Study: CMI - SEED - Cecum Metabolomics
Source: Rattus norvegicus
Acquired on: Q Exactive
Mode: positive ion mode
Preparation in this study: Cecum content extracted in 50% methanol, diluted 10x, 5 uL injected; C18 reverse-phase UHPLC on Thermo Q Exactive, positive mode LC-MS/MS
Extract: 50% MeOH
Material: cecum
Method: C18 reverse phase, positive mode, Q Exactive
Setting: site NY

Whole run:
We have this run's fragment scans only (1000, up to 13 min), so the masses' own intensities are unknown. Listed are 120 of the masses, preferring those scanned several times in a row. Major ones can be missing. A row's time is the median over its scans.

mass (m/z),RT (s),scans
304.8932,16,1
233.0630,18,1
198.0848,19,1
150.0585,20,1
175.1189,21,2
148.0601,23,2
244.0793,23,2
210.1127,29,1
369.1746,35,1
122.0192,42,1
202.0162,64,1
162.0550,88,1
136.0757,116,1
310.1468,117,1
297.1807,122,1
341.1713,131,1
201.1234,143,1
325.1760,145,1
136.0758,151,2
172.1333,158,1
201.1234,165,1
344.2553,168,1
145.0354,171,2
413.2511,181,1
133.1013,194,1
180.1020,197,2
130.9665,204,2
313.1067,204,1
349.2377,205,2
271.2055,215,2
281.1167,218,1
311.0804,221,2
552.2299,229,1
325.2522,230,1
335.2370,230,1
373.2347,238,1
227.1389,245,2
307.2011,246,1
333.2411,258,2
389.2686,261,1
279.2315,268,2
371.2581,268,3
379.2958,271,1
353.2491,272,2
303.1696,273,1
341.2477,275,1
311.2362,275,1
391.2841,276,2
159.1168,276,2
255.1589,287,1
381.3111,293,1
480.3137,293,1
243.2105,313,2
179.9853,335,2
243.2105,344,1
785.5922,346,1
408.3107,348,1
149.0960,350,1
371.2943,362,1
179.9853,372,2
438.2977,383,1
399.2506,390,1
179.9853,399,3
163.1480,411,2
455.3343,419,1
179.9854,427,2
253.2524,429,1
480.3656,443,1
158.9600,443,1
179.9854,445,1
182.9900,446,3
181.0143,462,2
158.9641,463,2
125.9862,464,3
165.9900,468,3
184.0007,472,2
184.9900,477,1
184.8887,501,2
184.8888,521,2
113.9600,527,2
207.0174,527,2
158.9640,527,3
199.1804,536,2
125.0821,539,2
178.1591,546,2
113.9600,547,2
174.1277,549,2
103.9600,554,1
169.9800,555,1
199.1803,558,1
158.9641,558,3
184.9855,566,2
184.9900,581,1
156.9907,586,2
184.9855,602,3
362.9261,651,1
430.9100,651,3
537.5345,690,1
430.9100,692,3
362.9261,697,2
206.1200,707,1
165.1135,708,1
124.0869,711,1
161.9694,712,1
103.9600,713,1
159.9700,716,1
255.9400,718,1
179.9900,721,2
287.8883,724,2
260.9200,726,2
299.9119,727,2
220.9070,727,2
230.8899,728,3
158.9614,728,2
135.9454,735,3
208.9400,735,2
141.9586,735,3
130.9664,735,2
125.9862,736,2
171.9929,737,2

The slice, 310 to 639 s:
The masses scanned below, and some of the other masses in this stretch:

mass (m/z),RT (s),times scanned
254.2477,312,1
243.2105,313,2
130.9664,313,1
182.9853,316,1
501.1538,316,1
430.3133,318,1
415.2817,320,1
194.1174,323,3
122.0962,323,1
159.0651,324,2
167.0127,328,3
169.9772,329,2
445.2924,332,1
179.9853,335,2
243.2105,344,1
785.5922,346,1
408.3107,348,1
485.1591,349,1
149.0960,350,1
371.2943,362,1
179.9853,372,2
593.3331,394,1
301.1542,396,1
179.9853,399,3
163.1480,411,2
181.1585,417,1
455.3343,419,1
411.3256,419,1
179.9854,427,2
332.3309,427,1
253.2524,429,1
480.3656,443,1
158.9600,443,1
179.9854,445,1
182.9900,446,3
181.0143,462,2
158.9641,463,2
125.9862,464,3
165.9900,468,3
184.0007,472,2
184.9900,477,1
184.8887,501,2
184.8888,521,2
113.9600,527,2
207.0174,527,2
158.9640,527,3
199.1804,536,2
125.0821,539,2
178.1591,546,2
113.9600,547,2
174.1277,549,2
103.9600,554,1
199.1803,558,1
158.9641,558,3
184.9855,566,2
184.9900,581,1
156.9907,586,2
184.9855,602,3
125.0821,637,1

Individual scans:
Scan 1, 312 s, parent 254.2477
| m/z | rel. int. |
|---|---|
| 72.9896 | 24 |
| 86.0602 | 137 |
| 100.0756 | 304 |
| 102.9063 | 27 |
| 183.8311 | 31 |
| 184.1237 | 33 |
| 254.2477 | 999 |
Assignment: Assigned product ions: 100.0756 C5H10NO+, 86.0602 C4H8NO+. The ion is C16H32NO+.

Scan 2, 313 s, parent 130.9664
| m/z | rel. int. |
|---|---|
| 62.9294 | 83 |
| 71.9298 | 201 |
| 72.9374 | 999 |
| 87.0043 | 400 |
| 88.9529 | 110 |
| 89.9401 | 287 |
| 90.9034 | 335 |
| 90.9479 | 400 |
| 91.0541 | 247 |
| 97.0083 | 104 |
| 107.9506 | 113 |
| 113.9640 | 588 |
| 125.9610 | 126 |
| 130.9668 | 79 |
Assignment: Likely inorganic or metal-containing ion.

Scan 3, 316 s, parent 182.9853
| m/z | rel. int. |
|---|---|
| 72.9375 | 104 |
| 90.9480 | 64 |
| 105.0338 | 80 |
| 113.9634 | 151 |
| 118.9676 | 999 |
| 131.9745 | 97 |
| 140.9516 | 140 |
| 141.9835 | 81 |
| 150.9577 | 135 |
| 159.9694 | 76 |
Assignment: Likely inorganic or metal-containing ion.

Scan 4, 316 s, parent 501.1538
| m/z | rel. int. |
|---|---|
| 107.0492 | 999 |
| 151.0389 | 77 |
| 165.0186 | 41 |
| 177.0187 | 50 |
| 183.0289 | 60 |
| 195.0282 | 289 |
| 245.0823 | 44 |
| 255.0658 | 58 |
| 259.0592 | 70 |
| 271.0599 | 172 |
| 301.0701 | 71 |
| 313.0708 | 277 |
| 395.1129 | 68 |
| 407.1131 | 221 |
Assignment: Fragments: 407.1131 C23H19O7+, 313.0708 C17H13O6+, 271.0599 C15H11O5+, 195.0282 C9H7O5+, 151.0389 C8H7O3+, 107.0492 C7H7O+. C29H25O8+; most likely C29H24O8 as [M+H]+. No structure assigned. Likely class: Diarylheptanoids.
Chance of each structure for C29H24O8 [M+H]+:
13% gericudranin D, O=C1c2c(O)c(Cc3ccc(O)cc3)c(O)c(Cc3ccc(O)cc3)c2OC(c2ccc(O)cc2)C1O
87% none of these

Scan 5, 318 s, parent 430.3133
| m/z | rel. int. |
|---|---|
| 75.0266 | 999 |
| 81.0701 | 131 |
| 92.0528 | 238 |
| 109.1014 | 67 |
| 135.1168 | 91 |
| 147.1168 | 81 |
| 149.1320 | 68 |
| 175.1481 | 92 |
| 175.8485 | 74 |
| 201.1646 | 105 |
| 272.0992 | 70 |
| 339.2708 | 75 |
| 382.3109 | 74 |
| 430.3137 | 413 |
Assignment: Best ion formula, uncertain: C27H44NOS+. Possibly formed in the source.

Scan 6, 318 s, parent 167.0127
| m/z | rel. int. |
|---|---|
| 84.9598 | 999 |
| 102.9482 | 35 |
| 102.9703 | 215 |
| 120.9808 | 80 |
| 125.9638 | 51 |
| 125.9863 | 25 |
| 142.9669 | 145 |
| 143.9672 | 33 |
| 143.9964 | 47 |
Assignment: Likely inorganic or metal-containing ion.

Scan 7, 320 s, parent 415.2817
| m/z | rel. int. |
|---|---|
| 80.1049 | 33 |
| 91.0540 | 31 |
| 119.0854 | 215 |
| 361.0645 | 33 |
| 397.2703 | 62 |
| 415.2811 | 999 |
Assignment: Precursor loses H2O to 397.2703. Best ion formula, uncertain: C24H40NaO4+.

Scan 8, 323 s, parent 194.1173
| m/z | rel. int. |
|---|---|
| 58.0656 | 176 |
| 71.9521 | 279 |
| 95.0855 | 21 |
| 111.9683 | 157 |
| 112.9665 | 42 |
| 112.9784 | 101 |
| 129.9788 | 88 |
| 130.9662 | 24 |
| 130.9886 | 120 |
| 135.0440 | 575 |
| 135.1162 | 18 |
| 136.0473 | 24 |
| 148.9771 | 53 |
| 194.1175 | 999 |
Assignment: Precursor loses C3H9N to 135.0440. Assigned product ions: 135.0440 C8H7O2+, 58.0656 C3H8N+. C11H16NO2+; most likely C11H16NO2 as [M]+. No structure assigned.
Chance of each structure for C11H16NO2 [M]+:
48% (4-carboxyphenyl)methyl-trimethylazanium, C[N+](C)(C)Cc1ccc(C(=O)O)cc1
3% (3-carboxyphenyl)methyl-trimethylazanium, C[N+](C)(C)Cc1cccc(C(=O)O)c1
49% none of these

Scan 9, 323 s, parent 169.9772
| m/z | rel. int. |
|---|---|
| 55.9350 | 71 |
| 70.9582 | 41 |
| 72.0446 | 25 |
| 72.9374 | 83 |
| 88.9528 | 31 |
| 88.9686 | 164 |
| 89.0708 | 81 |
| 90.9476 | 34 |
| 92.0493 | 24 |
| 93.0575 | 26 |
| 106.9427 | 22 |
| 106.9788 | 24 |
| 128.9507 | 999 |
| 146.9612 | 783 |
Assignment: Likely inorganic or metal-containing ion.

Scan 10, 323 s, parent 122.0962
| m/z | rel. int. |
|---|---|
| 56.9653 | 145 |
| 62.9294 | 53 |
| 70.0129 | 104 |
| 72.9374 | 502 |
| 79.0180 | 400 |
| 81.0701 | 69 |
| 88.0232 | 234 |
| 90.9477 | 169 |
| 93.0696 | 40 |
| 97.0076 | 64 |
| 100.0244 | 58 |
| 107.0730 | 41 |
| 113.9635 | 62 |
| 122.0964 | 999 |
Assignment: The ion is C8H12N+. This scan alone may not settle the call. Some main peaks are unassigned, so the spectrum may be mixed.

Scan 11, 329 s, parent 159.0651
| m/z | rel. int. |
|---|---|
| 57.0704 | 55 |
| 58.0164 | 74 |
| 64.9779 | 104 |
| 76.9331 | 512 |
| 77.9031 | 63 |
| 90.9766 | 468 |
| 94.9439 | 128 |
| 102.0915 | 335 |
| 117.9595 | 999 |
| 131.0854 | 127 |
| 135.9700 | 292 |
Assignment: Likely inorganic or metal-containing ion. This scan alone may not settle the call.

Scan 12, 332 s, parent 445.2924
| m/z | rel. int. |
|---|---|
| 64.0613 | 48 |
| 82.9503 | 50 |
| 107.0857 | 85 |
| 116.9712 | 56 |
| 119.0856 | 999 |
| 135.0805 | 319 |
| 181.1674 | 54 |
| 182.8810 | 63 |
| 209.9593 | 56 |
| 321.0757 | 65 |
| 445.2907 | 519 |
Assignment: Small ions: 135.0805 C9H11O+, 119.0856 C9H11+, 107.0857 C8H11+.

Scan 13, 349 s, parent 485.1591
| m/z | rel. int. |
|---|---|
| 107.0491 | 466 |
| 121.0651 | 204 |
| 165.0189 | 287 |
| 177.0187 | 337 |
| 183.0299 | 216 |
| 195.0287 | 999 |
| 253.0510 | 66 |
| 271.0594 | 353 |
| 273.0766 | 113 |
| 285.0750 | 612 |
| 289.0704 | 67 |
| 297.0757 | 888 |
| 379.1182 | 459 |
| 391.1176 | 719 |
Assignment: Assigned ions: 391.1176 C23H19O6+, 297.0757 C17H13O5+, 195.0287 C9H7O5+. C29H25O7+; most likely C29H24O7 as [M+H]+. No structure assigned. Likely class: Diarylheptanoids.

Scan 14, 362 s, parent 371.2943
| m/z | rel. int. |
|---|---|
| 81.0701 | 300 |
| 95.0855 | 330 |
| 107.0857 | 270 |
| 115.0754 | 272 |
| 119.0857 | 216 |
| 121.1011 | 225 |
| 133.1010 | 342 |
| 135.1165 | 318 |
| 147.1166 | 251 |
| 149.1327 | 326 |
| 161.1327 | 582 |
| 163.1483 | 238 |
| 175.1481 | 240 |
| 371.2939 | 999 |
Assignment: Assigned product ions: 161.1327 C12H17+, 149.1327 C11H17+, 135.1165 C10H15+, 133.1010 C10H13+, 95.0855 C7H11+, 81.0701 C6H9+. The ion is C25H39O2+. Likely class: Steroids and steroid derivatives.

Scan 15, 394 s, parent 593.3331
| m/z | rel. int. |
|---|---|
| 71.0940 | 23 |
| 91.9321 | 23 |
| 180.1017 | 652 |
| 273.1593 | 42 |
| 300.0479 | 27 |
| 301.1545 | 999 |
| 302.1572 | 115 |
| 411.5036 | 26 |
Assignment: The ion is C33H45N4O6+. Likely class: Tetrapyrroles and derivatives.

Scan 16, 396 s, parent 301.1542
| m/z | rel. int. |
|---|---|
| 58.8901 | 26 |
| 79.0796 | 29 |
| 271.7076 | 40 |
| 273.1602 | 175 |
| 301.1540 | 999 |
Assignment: Precursor loses CO to 273.1602. C17H21N2O3+; most likely C17H20N2O3 as [M+H]+. No structure assigned.

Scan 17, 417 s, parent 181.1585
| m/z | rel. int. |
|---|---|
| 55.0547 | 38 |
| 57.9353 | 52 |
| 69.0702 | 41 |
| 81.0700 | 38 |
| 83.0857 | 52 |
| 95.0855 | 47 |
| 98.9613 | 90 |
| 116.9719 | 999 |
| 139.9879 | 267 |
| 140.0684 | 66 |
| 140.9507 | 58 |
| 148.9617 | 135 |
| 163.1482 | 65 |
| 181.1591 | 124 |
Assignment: Assigned product ions: 163.1482 C12H19+, 95.0855 C7H11+, 83.0857 C6H11+, 69.0702 C5H9+. The ion is C12H21O+. Some main peaks are unassigned, so the spectrum may be mixed.

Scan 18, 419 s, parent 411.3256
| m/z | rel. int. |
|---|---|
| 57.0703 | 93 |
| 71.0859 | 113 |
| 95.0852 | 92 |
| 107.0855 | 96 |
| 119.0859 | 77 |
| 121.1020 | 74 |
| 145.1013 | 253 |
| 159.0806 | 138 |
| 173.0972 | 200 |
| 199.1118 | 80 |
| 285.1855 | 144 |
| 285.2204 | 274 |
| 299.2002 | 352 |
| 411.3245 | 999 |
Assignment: Best ion formula, uncertain: C28H43O2+.
Chance of each structure:
8% CC(C)CCCC(C)C1CCC2C3C=CC4=CC(=O)C5OC5(C)C4(C)C3CCC12C as [M+H]+
8% Ananstrep C, CC(C)C(C)C=CC(C)C1CCC2C3=C(CCC21C)C1(C)CCC(O)CC12OC2C3O as [M+H-H2O]+
84% none of these

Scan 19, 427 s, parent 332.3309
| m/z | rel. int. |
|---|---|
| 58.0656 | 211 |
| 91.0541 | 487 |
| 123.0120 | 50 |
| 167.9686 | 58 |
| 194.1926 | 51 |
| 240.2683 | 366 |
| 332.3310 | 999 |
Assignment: The ion is C23H42N+. Likely class: Benzene and substituted derivatives.

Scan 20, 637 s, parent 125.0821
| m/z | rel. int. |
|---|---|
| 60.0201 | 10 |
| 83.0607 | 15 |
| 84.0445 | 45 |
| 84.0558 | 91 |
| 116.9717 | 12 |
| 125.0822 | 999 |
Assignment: The ion is C5H9N4+. Likely class: Diazines.

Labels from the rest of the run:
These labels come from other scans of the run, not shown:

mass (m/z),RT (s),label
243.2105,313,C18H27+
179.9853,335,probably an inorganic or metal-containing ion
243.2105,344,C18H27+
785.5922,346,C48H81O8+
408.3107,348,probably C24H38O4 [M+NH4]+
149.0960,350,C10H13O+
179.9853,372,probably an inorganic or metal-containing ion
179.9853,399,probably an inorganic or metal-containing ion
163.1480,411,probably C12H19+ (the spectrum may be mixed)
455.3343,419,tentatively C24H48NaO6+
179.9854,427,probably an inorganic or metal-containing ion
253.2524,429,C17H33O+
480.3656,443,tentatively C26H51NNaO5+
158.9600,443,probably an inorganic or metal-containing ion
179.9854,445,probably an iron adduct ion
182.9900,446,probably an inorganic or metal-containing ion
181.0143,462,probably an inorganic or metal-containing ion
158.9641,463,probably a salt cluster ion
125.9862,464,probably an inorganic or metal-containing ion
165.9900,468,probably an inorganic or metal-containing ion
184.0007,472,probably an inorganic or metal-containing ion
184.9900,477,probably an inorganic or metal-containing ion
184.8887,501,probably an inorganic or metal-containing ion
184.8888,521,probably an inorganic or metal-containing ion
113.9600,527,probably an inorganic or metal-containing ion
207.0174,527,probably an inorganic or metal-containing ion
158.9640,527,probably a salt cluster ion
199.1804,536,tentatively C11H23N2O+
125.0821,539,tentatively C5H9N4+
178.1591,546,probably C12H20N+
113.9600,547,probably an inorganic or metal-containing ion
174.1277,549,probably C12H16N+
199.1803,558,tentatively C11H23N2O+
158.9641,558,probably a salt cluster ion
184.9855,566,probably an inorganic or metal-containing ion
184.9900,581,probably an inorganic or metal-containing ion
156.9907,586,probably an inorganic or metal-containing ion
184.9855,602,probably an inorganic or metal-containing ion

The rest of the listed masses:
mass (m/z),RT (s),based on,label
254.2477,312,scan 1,C16H32NO+
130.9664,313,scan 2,probably an inorganic or metal-containing ion
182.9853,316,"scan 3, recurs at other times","probably an inorganic or metal-containing ion (perhaps background, or a peak's tail)"
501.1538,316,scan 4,probably C29H24O8 [M+H]+
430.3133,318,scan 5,tentatively C27H44NOS+
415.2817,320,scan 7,tentatively C24H40NaO4+
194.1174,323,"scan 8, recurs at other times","probably C11H16NO2 [M]+ (perhaps background, or a peak's tail)"
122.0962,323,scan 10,probably C8H12N+ (the spectrum may be mixed)
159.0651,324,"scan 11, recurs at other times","probably an inorganic or metal-containing ion (perhaps background, or a peak's tail)"
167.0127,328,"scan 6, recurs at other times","probably an inorganic or metal-containing ion (perhaps background, or a peak's tail)"
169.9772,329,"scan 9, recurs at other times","probably an inorganic or metal-containing ion (perhaps background, or a peak's tail)"
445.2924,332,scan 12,unknown
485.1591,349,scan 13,probably C29H24O7 [M+H]+
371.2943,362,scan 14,C25H39O2+
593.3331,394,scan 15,C33H45N4O6+
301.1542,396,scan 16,probably C17H20N2O3 [M+H]+
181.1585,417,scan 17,probably C12H21O+ (the spectrum may be mixed)
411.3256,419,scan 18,tentatively C28H43O2+
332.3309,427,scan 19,C23H42N+
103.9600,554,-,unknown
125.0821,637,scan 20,C5H9N4+